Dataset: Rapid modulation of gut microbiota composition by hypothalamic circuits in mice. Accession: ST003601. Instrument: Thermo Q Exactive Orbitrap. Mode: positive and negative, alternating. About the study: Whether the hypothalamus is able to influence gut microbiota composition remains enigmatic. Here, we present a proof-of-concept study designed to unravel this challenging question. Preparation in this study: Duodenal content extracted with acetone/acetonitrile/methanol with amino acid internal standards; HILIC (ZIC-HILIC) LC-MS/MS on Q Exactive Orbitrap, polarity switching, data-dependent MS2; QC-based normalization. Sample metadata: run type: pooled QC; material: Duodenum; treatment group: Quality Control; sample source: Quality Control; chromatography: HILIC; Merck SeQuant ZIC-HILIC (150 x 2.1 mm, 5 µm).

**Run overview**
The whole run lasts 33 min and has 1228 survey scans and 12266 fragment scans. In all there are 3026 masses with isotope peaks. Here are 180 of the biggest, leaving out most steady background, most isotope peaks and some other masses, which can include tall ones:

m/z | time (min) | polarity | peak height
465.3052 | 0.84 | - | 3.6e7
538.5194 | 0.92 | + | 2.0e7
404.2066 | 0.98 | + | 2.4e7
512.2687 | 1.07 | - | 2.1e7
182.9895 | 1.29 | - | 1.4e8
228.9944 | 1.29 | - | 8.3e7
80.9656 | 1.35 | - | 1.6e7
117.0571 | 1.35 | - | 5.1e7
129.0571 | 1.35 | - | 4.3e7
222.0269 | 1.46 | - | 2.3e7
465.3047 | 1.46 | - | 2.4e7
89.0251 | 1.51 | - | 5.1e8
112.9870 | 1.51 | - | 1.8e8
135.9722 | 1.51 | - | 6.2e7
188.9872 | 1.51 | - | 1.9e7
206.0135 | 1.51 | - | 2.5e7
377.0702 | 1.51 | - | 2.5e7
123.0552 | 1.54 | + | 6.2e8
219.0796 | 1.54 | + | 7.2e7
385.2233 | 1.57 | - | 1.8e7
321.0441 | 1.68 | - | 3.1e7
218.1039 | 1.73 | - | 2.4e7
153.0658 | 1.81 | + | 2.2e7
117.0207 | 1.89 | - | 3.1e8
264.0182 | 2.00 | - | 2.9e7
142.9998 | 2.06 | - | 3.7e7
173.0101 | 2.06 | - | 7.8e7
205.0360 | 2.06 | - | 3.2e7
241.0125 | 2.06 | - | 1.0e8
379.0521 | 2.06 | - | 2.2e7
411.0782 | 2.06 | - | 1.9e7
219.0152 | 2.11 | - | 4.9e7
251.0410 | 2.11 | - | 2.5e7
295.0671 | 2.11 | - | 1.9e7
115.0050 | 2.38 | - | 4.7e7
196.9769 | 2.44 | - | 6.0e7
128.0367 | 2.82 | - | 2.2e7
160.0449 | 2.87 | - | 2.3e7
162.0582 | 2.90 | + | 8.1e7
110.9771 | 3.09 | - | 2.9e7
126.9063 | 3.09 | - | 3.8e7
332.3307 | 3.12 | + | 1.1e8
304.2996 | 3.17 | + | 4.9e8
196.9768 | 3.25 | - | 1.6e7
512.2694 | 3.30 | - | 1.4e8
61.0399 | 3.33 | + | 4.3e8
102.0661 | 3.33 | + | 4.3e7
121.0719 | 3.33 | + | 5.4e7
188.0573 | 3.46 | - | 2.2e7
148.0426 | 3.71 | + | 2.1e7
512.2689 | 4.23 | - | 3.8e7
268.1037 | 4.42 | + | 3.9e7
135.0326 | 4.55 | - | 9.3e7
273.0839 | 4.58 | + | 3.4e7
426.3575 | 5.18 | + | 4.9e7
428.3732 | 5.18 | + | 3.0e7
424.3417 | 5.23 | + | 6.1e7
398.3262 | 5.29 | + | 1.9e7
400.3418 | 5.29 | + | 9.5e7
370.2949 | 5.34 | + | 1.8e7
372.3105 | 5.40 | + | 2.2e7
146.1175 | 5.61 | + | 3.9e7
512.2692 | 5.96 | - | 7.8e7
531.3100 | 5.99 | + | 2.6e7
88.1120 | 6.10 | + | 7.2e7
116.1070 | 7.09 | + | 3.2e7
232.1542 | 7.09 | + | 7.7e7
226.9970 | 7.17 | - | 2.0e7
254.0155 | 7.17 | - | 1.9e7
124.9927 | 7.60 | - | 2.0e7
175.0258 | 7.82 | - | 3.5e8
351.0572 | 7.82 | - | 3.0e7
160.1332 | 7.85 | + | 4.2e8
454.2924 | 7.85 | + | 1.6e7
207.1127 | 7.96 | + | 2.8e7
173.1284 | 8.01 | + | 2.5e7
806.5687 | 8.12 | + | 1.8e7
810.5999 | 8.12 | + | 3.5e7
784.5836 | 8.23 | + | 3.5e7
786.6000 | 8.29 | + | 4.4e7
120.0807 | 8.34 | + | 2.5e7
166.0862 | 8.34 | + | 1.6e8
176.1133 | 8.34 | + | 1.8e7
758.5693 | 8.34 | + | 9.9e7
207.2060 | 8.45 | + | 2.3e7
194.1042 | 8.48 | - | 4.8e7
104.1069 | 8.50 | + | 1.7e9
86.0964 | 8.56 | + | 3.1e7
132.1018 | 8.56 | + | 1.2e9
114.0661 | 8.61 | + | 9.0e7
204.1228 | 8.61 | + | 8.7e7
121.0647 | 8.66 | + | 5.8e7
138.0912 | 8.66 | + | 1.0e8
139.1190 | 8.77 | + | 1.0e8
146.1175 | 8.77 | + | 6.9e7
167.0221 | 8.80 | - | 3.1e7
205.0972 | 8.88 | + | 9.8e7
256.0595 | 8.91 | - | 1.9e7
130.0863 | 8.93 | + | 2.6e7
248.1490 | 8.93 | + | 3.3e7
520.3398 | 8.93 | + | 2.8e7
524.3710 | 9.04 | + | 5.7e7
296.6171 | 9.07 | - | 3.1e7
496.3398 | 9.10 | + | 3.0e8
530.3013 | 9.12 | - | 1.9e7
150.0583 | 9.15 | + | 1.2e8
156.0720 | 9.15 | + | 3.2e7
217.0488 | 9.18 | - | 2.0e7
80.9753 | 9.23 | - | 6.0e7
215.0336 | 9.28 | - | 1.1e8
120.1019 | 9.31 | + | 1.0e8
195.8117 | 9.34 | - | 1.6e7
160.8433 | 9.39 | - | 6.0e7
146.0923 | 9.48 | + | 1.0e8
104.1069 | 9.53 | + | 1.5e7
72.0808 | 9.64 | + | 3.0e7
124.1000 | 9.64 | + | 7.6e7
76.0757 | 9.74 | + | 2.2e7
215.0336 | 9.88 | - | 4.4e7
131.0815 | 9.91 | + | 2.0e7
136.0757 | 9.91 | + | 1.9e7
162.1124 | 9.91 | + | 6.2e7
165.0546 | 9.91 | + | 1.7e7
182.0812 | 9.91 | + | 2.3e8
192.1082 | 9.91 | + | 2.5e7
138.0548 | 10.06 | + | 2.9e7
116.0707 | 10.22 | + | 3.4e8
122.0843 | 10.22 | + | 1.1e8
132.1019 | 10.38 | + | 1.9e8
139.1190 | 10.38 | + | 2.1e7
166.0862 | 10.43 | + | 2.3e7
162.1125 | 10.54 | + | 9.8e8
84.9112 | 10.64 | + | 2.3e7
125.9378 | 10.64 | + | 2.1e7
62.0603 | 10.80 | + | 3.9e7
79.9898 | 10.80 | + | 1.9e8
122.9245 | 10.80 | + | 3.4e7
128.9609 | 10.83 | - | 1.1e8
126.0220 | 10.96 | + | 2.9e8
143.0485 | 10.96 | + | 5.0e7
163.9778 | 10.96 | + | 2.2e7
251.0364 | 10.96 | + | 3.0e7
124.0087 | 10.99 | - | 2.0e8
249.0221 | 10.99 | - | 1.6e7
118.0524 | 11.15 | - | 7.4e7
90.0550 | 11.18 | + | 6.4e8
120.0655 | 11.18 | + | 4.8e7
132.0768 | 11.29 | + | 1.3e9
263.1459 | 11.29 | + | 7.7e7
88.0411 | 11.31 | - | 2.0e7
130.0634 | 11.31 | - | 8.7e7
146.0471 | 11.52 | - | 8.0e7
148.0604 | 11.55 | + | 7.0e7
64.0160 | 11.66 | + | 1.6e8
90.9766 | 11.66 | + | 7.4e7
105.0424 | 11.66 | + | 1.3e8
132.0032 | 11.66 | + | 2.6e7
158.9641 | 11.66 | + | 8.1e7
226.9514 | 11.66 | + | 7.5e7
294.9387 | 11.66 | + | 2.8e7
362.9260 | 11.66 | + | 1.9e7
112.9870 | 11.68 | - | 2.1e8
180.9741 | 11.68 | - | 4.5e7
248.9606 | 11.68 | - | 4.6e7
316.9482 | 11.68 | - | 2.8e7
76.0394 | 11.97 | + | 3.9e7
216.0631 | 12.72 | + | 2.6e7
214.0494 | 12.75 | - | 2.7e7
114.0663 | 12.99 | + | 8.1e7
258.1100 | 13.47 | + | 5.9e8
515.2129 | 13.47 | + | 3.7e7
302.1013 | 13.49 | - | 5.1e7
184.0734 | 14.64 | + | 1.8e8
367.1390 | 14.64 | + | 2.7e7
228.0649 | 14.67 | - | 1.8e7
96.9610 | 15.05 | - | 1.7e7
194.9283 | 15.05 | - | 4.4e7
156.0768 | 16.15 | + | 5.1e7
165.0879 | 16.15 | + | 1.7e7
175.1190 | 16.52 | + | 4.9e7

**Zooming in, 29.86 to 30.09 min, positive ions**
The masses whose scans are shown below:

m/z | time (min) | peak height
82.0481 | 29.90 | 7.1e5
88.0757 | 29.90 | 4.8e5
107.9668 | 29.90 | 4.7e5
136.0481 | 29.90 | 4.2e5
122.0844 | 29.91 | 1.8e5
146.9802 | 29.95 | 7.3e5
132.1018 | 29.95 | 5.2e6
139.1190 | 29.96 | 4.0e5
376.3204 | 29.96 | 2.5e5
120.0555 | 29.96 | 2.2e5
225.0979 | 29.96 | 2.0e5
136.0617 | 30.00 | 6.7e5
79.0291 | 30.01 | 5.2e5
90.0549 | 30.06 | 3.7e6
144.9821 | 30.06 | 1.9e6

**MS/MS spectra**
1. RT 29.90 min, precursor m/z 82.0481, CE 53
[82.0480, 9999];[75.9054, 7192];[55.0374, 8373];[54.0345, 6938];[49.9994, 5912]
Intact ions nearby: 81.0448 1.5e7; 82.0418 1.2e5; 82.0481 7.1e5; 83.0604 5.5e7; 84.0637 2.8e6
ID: The ion is C4H5N2+. What was isolated is the M+1 isotope of that ion.

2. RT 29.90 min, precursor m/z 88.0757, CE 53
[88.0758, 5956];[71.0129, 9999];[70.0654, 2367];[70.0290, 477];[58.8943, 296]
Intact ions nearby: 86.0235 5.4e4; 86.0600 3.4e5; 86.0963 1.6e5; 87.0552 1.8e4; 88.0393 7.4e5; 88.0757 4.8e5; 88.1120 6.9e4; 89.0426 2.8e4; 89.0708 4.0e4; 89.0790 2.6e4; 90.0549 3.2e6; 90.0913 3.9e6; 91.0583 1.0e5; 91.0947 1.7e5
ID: The ion is C4H10NO+. A better scan would help confirm this. The spectrum may be mixed.

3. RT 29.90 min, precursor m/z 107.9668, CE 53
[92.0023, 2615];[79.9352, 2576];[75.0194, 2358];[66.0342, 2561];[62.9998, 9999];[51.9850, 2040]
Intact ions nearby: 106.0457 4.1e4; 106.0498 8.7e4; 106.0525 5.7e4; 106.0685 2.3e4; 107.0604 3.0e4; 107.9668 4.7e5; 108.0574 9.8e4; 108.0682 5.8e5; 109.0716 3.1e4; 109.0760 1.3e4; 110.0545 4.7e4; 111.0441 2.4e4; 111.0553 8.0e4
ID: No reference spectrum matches. Formula: undetermined. The spectrum may be mixed.

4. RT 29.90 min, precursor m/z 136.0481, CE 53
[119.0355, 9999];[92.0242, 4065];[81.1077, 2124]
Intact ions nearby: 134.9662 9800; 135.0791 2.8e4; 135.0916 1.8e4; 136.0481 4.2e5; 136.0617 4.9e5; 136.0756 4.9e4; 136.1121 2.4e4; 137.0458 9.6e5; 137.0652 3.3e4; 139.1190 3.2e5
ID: The ion is C4H7N3NaO+. This ion alone may not settle the call. The spectrum may be mixed.

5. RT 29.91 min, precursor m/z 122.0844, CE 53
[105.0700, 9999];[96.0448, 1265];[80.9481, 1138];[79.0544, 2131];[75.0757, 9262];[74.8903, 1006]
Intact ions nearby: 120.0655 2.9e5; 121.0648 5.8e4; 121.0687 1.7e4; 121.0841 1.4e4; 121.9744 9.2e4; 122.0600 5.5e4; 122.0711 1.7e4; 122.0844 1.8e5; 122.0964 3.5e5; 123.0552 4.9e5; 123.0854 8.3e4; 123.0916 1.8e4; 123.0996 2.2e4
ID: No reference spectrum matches. Formula: undetermined. By mass alone: 79.0544 C6H7+. The spectrum may be mixed.

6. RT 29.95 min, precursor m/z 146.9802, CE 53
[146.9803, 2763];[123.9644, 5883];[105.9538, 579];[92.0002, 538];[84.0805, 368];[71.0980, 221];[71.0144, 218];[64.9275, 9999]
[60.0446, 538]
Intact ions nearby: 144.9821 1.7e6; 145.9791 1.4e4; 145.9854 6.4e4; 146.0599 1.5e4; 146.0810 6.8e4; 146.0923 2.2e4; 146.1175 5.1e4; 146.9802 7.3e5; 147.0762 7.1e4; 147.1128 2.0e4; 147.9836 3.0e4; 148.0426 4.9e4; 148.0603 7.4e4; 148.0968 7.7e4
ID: Reads as inorganic or metal-containing ion. Estimated probability 0.80.

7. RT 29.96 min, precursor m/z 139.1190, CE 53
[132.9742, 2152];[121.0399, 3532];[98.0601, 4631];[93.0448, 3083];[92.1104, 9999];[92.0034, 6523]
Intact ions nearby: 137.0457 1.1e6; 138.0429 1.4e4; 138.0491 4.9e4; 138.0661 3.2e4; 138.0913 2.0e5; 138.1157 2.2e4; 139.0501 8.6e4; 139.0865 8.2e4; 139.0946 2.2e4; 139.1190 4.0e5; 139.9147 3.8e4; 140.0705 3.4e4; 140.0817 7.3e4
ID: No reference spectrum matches. Formula: undetermined.

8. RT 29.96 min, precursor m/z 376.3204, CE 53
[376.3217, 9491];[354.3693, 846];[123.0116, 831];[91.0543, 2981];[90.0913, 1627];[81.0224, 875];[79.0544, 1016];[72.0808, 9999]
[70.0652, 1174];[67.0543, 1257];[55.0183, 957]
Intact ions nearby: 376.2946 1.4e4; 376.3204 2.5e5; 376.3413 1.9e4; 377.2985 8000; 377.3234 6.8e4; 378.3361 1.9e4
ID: [M+H]+ of C24H41NO2; a weak lead is CCCCCC=CCC=CCC=CCC=CCCCC(=O)OCCN(C)C or something close to it. Estimated probability 0.52. Likely class: Fatty Acyls.
Candidates for C24H41NO2 [M+H]+, with the chance of each:
CCCCCC=CCC=CCC=CCC=CCCCC(=O)OCCN(C)C 47%
CCCCCCC#CC1CCCC1CC=CCCCC(=O)OCCN(C)C 14%
N-(4-hydroxybutyl)icosa-5,8,11,14-tetraenamide, CCCCCC=CCC=CCC=CCC=CCCCC(=O)NCCCCO 7%
not listed 32%
Peaks:
55.0183: C3H3O+
67.0543: C5H7+
70.0652: C4H8N+
72.0808: C4H10N+
79.0544: C6H7+
90.0913: C4H12NO+
91.0543: C7H7+
376.3217: C24H42NO2+ precursor

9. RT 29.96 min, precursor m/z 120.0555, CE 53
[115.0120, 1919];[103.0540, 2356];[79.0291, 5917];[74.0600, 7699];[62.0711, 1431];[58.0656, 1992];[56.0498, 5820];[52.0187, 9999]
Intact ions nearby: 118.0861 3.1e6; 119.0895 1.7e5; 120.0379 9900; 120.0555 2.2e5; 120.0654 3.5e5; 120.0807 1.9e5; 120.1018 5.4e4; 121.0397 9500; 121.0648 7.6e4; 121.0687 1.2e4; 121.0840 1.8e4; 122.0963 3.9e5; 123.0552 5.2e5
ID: The ion is C6H6N3+. A better scan would help confirm this. The spectrum may be mixed.

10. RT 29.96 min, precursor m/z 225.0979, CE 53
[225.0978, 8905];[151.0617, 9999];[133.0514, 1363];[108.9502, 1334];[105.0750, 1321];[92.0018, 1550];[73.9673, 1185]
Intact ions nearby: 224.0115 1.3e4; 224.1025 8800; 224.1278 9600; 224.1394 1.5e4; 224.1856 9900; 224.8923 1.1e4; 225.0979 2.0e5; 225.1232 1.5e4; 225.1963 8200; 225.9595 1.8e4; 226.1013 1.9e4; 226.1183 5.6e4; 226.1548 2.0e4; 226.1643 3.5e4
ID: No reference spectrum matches. Formula candidates: C9H13N4O3+ 0.28. By mass alone: 151.0617 C6H7N4O+, 133.0514 C6H5N4+.

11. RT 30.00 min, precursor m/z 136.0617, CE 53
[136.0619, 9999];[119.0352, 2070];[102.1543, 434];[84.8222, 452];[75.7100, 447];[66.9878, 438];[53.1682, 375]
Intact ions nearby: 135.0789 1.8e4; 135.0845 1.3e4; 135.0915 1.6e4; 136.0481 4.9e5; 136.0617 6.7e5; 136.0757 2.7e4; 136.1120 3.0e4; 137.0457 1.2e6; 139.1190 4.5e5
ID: The ion is C5H6N5+. A better scan would help confirm this.

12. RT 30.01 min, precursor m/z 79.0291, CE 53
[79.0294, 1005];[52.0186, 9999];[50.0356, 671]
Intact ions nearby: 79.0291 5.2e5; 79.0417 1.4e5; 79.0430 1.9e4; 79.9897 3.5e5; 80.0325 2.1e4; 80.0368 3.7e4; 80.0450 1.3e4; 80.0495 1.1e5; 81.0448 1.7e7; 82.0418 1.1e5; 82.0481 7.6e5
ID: C4H3N2+; most likely C4H2N2 as [M+H]+. No structure assigned. A better scan would help confirm this. Estimated probability 0.78.
Peaks:
52.0186: C3H2N+
79.0294: C4H3N2+ precursor

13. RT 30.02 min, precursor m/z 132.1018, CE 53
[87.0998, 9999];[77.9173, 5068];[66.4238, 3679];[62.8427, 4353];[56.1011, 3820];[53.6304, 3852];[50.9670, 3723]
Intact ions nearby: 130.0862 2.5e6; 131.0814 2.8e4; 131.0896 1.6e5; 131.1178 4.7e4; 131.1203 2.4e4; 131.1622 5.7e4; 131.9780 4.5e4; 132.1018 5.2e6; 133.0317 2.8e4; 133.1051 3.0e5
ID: The ion is C6H14NO2+. Some main peaks are unassigned, so the spectrum may be mixed.

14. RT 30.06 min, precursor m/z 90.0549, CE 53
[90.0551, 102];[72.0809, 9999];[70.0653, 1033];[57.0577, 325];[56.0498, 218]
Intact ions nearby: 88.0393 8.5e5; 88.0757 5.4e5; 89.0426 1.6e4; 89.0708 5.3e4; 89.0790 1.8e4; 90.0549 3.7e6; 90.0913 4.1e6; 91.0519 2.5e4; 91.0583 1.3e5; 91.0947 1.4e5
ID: The ion is C3H8NO2+. Some main peaks are unassigned, so the spectrum may be mixed. The spectrum may be mixed.

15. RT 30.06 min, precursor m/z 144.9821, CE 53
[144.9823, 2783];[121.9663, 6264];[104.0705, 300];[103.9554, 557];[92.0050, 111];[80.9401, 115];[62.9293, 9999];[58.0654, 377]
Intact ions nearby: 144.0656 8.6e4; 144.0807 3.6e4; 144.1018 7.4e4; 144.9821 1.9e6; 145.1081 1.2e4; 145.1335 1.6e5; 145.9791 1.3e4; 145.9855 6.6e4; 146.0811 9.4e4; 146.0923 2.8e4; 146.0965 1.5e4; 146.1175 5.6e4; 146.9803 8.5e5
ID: Reads as inorganic or metal-containing ion. Estimated probability 0.80.

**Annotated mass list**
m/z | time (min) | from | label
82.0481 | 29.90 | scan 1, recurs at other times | perhaps an isotope peak of C4H5N2+ (perhaps background, or a peak's tail)
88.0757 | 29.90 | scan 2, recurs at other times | probably C4H10NO+ (the spectrum may be mixed) (perhaps background, or a peak's tail)
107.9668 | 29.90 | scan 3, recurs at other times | unknown (perhaps background, or a peak's tail)
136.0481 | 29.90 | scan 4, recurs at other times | probably C4H7N3NaO+ (the spectrum may be mixed) (perhaps background, or a peak's tail)
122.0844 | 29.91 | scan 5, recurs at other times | unknown (perhaps background, or a peak's tail)
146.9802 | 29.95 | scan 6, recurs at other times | probably an inorganic or metal-containing ion (perhaps background, or a peak's tail)
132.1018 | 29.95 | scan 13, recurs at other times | probably C6H14NO2+ (the spectrum may be mixed) (perhaps background, or a peak's tail)
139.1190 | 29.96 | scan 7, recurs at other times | unknown (perhaps background, or a peak's tail)
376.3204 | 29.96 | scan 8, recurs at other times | tentatively CCCCCC=CCC=CCC=CCC=CCCCC(=O)OCCN(C)C or an isomer, C24H41NO2 [M+H]+ (perhaps background, or a peak's tail)
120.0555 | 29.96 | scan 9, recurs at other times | probably C6H6N3+ (the spectrum may be mixed) (perhaps background, or a peak's tail)
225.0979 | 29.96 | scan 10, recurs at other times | unknown (perhaps background, or a peak's tail)
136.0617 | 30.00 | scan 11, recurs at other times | probably C5H6N5+ (perhaps background, or a peak's tail)
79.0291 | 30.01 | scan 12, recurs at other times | probably C4H2N2 [M+H]+ (perhaps background, or a peak's tail)
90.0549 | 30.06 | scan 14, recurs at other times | probably C3H8NO2+ (the spectrum may be mixed) (perhaps background, or a peak's tail)
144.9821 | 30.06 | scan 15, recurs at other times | probably an inorganic or metal-containing ion (perhaps background, or a peak's tail)